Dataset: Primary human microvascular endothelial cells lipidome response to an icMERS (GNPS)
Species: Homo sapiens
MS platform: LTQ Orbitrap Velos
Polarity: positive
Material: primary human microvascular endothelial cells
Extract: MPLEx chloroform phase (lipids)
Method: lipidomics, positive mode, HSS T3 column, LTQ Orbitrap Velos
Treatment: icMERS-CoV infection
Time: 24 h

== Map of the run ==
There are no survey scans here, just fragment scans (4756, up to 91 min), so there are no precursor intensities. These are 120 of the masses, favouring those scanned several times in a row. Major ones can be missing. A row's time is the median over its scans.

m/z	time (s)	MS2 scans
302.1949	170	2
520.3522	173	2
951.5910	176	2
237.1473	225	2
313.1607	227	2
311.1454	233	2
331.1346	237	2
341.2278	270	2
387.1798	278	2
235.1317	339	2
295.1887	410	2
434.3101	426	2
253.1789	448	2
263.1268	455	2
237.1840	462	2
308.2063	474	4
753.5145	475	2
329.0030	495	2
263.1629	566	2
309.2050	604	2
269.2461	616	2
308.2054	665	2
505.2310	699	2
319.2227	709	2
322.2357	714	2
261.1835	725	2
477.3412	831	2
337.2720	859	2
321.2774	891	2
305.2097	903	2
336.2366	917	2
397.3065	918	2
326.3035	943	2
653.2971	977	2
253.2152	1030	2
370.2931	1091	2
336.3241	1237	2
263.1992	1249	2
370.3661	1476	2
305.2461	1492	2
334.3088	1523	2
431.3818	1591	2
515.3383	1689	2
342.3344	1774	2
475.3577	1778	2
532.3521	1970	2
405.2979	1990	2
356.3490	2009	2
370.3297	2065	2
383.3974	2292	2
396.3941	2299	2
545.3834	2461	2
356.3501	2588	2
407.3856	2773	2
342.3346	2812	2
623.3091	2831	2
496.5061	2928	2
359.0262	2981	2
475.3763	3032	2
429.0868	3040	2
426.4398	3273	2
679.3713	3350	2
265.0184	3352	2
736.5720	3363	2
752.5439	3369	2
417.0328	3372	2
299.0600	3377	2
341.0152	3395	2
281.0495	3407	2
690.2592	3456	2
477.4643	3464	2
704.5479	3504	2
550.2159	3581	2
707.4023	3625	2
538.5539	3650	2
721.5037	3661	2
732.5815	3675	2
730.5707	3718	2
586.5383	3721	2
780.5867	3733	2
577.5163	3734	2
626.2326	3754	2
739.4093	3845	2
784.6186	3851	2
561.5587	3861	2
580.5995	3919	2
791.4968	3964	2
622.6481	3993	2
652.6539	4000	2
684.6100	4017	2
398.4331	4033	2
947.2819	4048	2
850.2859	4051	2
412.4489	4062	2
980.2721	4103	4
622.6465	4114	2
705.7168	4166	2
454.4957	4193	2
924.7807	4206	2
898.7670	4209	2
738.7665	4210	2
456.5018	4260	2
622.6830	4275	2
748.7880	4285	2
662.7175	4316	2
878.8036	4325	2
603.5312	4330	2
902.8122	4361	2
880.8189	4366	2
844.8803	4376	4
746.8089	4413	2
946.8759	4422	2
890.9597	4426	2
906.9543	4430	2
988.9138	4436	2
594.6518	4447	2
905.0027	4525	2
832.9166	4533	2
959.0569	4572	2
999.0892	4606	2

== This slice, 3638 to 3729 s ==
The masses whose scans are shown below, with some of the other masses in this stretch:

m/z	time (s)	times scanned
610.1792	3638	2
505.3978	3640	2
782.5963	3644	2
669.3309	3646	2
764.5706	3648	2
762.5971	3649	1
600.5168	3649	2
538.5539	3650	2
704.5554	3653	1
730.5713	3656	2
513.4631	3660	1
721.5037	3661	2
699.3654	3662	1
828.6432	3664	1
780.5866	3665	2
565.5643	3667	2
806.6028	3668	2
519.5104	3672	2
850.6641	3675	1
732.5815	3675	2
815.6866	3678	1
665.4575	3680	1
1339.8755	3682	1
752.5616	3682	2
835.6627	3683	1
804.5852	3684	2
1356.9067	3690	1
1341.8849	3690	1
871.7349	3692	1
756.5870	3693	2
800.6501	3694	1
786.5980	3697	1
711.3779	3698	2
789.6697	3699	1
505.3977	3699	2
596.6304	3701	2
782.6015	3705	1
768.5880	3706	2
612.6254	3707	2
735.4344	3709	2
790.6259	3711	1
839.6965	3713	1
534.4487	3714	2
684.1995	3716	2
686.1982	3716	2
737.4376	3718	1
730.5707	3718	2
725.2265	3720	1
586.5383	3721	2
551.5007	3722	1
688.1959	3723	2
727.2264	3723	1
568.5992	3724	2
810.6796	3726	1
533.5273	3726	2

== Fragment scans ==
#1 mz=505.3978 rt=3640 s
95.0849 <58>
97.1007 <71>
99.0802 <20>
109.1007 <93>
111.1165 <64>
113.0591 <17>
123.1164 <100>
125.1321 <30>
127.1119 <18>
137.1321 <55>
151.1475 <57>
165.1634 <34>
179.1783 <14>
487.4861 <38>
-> Ion formula probably C30H53N2O4+.
Peaks: 95.0849: C7H11+; 97.1007: C7H13+; 99.0802: C6H11O+; 109.1007: C8H13+; 111.1165: C8H15+; 113.0591: C6H9O2+; 123.1164: C9H15+; 125.1321: C9H17+; 127.1119: C8H15O+; 137.1321: C10H17+; 151.1475: C11H19+; 165.1634: C12H21+; 179.1783: C13H23+

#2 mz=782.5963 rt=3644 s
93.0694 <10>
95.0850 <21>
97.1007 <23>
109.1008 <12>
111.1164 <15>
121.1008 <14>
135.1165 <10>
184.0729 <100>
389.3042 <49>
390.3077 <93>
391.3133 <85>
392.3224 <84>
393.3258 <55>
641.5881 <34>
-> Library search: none. No confident formula. By mass alone: 135.1165 C10H15+, 121.1008 C9H13+, 111.1164 C8H15+, 109.1008 C8H13+, 97.1007 C7H13+, 95.0850 C7H11+, 93.0694 C7H9+.

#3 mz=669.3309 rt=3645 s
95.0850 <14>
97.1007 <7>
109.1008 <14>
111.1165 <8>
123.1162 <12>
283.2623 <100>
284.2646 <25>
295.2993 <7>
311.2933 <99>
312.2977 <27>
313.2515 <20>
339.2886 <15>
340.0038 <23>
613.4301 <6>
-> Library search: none. No confident formula. By mass alone: 123.1162 C9H15+, 111.1165 C8H15+, 109.1008 C8H13+, 97.1007 C7H13+, 95.0850 C7H11+.

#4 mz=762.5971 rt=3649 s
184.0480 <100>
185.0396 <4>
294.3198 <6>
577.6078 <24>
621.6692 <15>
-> Ion formula probably C42H85NO8P+.

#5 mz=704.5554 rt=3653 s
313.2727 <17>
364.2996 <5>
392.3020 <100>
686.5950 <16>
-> Composition C39H79NO7P+; not identified further.

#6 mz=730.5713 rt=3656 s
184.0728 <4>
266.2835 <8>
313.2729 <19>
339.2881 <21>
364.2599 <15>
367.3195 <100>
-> Composition C41H81NO7P+; not identified further. Class: Glycerophospholipids.
Peaks: 184.0728: C5H15NO4P+; 266.2835: C18H36N+; 313.2729: C19H37O3+; 339.2881: C21H39O3+; 364.2599: C18H39NO4P+; 367.3195: C23H43O3+

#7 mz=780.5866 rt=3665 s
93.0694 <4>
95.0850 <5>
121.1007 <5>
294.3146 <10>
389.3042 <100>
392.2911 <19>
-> Composition C45H83NO7P+; not identified further. Class: Glycerophospholipids.
Peaks: 93.0694: C7H9+; 95.0850: C7H11+; 121.1007: C9H13+; 294.3146: C20H40N+; 389.3042: C25H41O3+; 392.2911: C20H43NO4P+

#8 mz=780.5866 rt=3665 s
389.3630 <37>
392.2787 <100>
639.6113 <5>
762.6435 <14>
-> Ion formula probably C45H83NO7P+.
Peaks: 389.3630: C26H47NO+•; 392.2787: C23H38NO4+

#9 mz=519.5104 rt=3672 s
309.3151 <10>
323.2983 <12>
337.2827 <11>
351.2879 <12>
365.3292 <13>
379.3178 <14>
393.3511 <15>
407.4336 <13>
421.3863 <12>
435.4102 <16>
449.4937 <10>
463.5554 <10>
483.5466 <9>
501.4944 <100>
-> Ion formula probably C35H67O2+. A better scan would help confirm this. Some main peaks are unassigned, so the spectrum may be mixed.

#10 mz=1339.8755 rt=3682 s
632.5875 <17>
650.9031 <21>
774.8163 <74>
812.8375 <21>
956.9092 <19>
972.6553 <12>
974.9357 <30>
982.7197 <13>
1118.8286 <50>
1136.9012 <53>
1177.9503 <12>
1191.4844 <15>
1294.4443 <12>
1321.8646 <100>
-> Ion formula probably C68H127N2O23+. This ion alone may not settle the call.
Peaks: 1118.8286: C61H116NO16+; 1321.8646: C68H125N2O22+ (loss of H2O)

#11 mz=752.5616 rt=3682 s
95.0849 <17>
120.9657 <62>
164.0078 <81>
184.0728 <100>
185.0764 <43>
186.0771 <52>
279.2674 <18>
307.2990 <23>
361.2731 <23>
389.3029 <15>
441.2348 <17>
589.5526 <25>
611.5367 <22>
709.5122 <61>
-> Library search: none. No confident formula. By mass alone: 95.0849 C7H11+.

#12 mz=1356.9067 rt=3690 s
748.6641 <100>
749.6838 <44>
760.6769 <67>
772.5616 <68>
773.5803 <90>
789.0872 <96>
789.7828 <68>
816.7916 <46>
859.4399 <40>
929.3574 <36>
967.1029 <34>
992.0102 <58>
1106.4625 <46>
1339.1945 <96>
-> Ion formula probably C68H130N3O23+. This ion alone may not settle the call. Some main peaks are unassigned, so the spectrum may be mixed.

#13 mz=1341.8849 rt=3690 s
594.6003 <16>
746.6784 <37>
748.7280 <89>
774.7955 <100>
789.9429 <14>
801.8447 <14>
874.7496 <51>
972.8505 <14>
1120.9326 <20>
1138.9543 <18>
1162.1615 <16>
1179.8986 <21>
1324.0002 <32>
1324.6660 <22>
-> Ion formula probably C67H122KN12O13+. Some main peaks are unassigned, so the spectrum may be mixed.

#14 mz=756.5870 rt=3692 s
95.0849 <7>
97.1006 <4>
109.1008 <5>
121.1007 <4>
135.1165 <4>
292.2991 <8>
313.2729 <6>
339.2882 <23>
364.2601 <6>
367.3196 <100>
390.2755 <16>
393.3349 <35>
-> Composition C43H83NO7P+; not identified further. Class: Glycerophospholipids.
Peaks: 95.0849: C7H11+; 97.1006: C7H13+; 109.1008: C8H13+; 121.1007: C9H13+; 135.1165: C10H15+; 292.2991: C20H38N+; 313.2729: C19H37O3+; 339.2882: C21H39O3+; 364.2601: C18H39NO4P+; 367.3196: C23H43O3+; 390.2755: C20H41NO4P+; 393.3349: C25H45O3+

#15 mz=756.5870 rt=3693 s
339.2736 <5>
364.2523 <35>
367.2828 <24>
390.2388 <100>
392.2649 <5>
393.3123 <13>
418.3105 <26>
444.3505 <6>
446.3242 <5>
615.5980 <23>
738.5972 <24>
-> Ion formula probably C43H83NO7P+.
Peaks: 367.2828: C22H39O4+; 390.2388: C19H37NO5P+; 393.3123: C21H46O4P+

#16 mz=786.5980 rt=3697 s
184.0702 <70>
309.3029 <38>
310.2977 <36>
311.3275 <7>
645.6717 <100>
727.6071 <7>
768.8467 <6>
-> Composition C44H85NO8P+; not identified further. Some main peaks are unassigned, so the spectrum may be mixed.

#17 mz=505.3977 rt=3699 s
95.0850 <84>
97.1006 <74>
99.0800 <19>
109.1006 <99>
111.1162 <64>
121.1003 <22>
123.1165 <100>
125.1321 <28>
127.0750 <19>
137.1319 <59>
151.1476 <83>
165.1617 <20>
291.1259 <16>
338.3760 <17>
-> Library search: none. Ranked ion formulas (unconfirmed): C30H53N2O4+, score 0.72. The first would be C30H52N2O4 as [M+H]+. Under C30H53N2O4+: fragment formulas: 338.3760 C23H48N+, 151.1476 C11H19+, 137.1319 C10H17+, 127.0750 C7H11O2+, 125.1321 C9H17+, 123.1165 C9H15+, 121.1003 C9H13+, 111.1162 C8H15+, 109.1006 C8H13+, 99.0800 C6H11O+, 97.1006 C7H13+, 95.0850 C7H11+.

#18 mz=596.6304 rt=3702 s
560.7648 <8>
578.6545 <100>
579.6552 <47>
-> Ion formula probably C39H82NO2+. A better scan would help confirm this.

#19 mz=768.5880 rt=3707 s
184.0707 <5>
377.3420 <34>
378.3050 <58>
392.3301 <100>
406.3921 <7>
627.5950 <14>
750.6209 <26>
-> A weak lead: PC O-36:4, C44H83NO7P, [M]+.

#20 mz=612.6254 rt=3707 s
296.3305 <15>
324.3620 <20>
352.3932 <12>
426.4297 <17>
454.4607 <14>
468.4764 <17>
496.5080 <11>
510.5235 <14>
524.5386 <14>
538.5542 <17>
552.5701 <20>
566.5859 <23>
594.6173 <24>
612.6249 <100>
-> C39H82NO3+ fits the precursor's mass; [M+H]+ of C39H81NO3. Structure not assigned.
Peaks: 296.3305: C20H42N+; 324.3620: C22H46N+; 352.3932: C24H50N+; 426.4297: C27H56NO2+ (loss of C12H26O); 454.4607: C29H60NO2+ (loss of C10H22O); 468.4764: C30H62NO2+ (loss of C9H20O); 496.5080: C32H66NO2+ (loss of C7H16O); 510.5235: C33H68NO2+ (loss of C6H14O); 524.5386: C34H70NO2+ (loss of C5H12O); 538.5542: C35H72NO2+ (loss of C4H10O); 552.5701: C36H74NO2+ (loss of C3H8O); 566.5859: C37H76NO2+ (loss of C2H6O); 594.6173: C39H80NO2+ (loss of H2O); 612.6249: C39H82NO3+ (precursor)

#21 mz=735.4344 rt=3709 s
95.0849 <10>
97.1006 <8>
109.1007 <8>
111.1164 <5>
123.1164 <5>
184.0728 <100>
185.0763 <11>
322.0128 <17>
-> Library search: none. No confident formula. By mass alone: 109.1007 C8H13+, 97.1006 C7H13+, 95.0849 C7H11+.

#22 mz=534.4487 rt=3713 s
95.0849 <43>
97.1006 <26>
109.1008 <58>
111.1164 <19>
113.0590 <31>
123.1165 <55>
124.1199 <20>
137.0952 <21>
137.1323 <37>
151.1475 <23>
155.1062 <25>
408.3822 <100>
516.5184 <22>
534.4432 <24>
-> Ion formula probably C33H60NO4+.
Peaks: 95.0849: C7H11+; 97.1006: C7H13+; 109.1008: C8H13+; 111.1164: C8H15+; 113.0590: C6H9O2+; 123.1165: C9H15+; 137.0952: C9H13O+; 137.1323: C10H17+; 151.1475: C11H19+; 155.1062: C9H15O2+; 408.3822: C26H50NO2+ (loss of C7H10O2)

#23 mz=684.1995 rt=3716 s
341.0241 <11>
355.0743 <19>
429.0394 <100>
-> Reads as siloxane background ion. A better scan would help confirm this.

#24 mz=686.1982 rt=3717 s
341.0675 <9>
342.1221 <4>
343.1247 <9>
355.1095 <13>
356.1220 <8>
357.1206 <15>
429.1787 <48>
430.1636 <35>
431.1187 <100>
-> Reads as siloxane background ion. A better scan would help confirm this.

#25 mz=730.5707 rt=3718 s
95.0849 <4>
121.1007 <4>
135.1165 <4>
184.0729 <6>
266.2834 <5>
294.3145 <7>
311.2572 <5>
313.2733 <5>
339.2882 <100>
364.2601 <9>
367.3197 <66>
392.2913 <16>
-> Composition C41H81NO7P+; not identified further. Class: Glycerophospholipids.
Peaks: 95.0849: C7H11+; 121.1007: C9H13+; 135.1165: C10H15+; 184.0729: C5H15NO4P+; 266.2834: C18H36N+; 294.3145: C20H40N+; 311.2572: C19H35O3+; 313.2733: C19H37O3+; 339.2882: C21H39O3+; 364.2601: C18H39NO4P+; 367.3197: C23H43O3+; 392.2913: C20H43NO4P+

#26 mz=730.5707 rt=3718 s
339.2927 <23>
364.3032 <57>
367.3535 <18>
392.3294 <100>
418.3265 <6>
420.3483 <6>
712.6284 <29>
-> Ion formula probably C41H81NO7P+.

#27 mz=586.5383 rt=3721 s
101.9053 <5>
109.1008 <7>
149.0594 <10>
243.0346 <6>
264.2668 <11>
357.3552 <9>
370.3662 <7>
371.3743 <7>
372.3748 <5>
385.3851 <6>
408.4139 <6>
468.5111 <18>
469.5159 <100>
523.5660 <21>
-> Ion formula probably C35H72NO5+.

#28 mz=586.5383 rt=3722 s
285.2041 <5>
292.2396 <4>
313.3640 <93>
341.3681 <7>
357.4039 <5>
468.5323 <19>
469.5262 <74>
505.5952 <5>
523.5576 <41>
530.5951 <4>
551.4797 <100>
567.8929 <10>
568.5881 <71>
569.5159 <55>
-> Ion formula probably C35H72NO5+. Some main peaks are unassigned, so the spectrum may be mixed.

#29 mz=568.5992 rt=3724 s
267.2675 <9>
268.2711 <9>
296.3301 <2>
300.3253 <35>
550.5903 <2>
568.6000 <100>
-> Formula only (level 4): C37H77NO2, [M+H]+.
Peaks: 267.2675: C18H35O+; 296.3301: C20H42N+; 300.3253: C19H42NO+; 550.5903: C37H76NO+ (loss of H2O); 568.6000: C37H78NO2+ (precursor)

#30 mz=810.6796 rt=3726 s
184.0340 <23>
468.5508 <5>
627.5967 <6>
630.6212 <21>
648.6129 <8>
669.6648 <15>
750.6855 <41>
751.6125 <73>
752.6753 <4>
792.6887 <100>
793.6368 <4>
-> Ion formula probably C48H92NO8+. A better scan would help confirm this.

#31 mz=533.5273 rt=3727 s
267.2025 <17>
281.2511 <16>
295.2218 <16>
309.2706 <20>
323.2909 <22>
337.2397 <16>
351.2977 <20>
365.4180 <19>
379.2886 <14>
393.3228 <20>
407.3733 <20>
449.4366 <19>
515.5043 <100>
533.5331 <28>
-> Ion formula probably C36H69O2+. Some main peaks are unassigned, so the spectrum may be mixed.

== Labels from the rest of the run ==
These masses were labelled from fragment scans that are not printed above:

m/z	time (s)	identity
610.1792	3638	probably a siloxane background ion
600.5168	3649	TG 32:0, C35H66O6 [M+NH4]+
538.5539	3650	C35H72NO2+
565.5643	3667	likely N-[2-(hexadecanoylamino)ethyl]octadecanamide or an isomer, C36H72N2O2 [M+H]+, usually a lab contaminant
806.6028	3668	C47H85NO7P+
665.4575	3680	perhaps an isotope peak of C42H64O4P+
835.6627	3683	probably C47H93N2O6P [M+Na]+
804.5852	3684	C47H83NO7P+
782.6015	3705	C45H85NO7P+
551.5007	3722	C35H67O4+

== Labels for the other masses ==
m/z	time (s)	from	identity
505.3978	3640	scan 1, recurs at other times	tentatively C30H53N2O4+ (perhaps background, or a peak's tail)
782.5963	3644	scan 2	unknown
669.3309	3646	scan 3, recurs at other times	unknown (perhaps background, or a peak's tail)
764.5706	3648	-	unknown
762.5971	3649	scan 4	tentatively C42H85NO8P+
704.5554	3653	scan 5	probably C39H79NO7P+
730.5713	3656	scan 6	C41H81NO7P+
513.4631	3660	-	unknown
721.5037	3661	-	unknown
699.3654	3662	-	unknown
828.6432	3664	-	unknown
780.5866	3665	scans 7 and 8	C45H83NO7P+
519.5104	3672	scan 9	tentatively C35H67O2+ (the spectrum may be mixed)
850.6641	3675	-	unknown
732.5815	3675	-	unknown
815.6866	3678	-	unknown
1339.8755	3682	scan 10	tentatively C68H127N2O23+
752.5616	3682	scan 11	unknown
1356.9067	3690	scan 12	tentatively C68H130N3O23+ (the spectrum may be mixed)
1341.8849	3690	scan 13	tentatively C67H122KN12O13+ (the spectrum may be mixed)
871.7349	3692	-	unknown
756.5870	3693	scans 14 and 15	C43H83NO7P+
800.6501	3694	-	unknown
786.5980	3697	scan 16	probably C44H85NO8P+ (the spectrum may be mixed)
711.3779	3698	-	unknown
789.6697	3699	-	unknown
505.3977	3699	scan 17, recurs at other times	unknown (perhaps background, or a peak's tail)
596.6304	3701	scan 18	tentatively C39H82NO2+
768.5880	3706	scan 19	tentatively PC O-36:4, C44H83NO7P [M]+
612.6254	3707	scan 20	probably C39H81NO3 [M+H]+
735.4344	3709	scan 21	unknown
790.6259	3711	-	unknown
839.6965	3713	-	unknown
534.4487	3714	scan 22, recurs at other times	tentatively C33H60NO4+ (perhaps background, or a peak's tail)
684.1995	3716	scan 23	probably a siloxane background ion
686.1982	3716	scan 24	probably a siloxane background ion
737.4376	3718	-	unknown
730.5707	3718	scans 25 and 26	C41H81NO7P+
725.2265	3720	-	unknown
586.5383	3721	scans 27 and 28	tentatively C35H72NO5+
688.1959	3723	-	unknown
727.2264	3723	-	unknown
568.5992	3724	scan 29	probably C37H77NO2 [M+H]+
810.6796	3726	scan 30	tentatively C48H92NO8+
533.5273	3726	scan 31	tentatively C36H69O2+ (the spectrum may be mixed)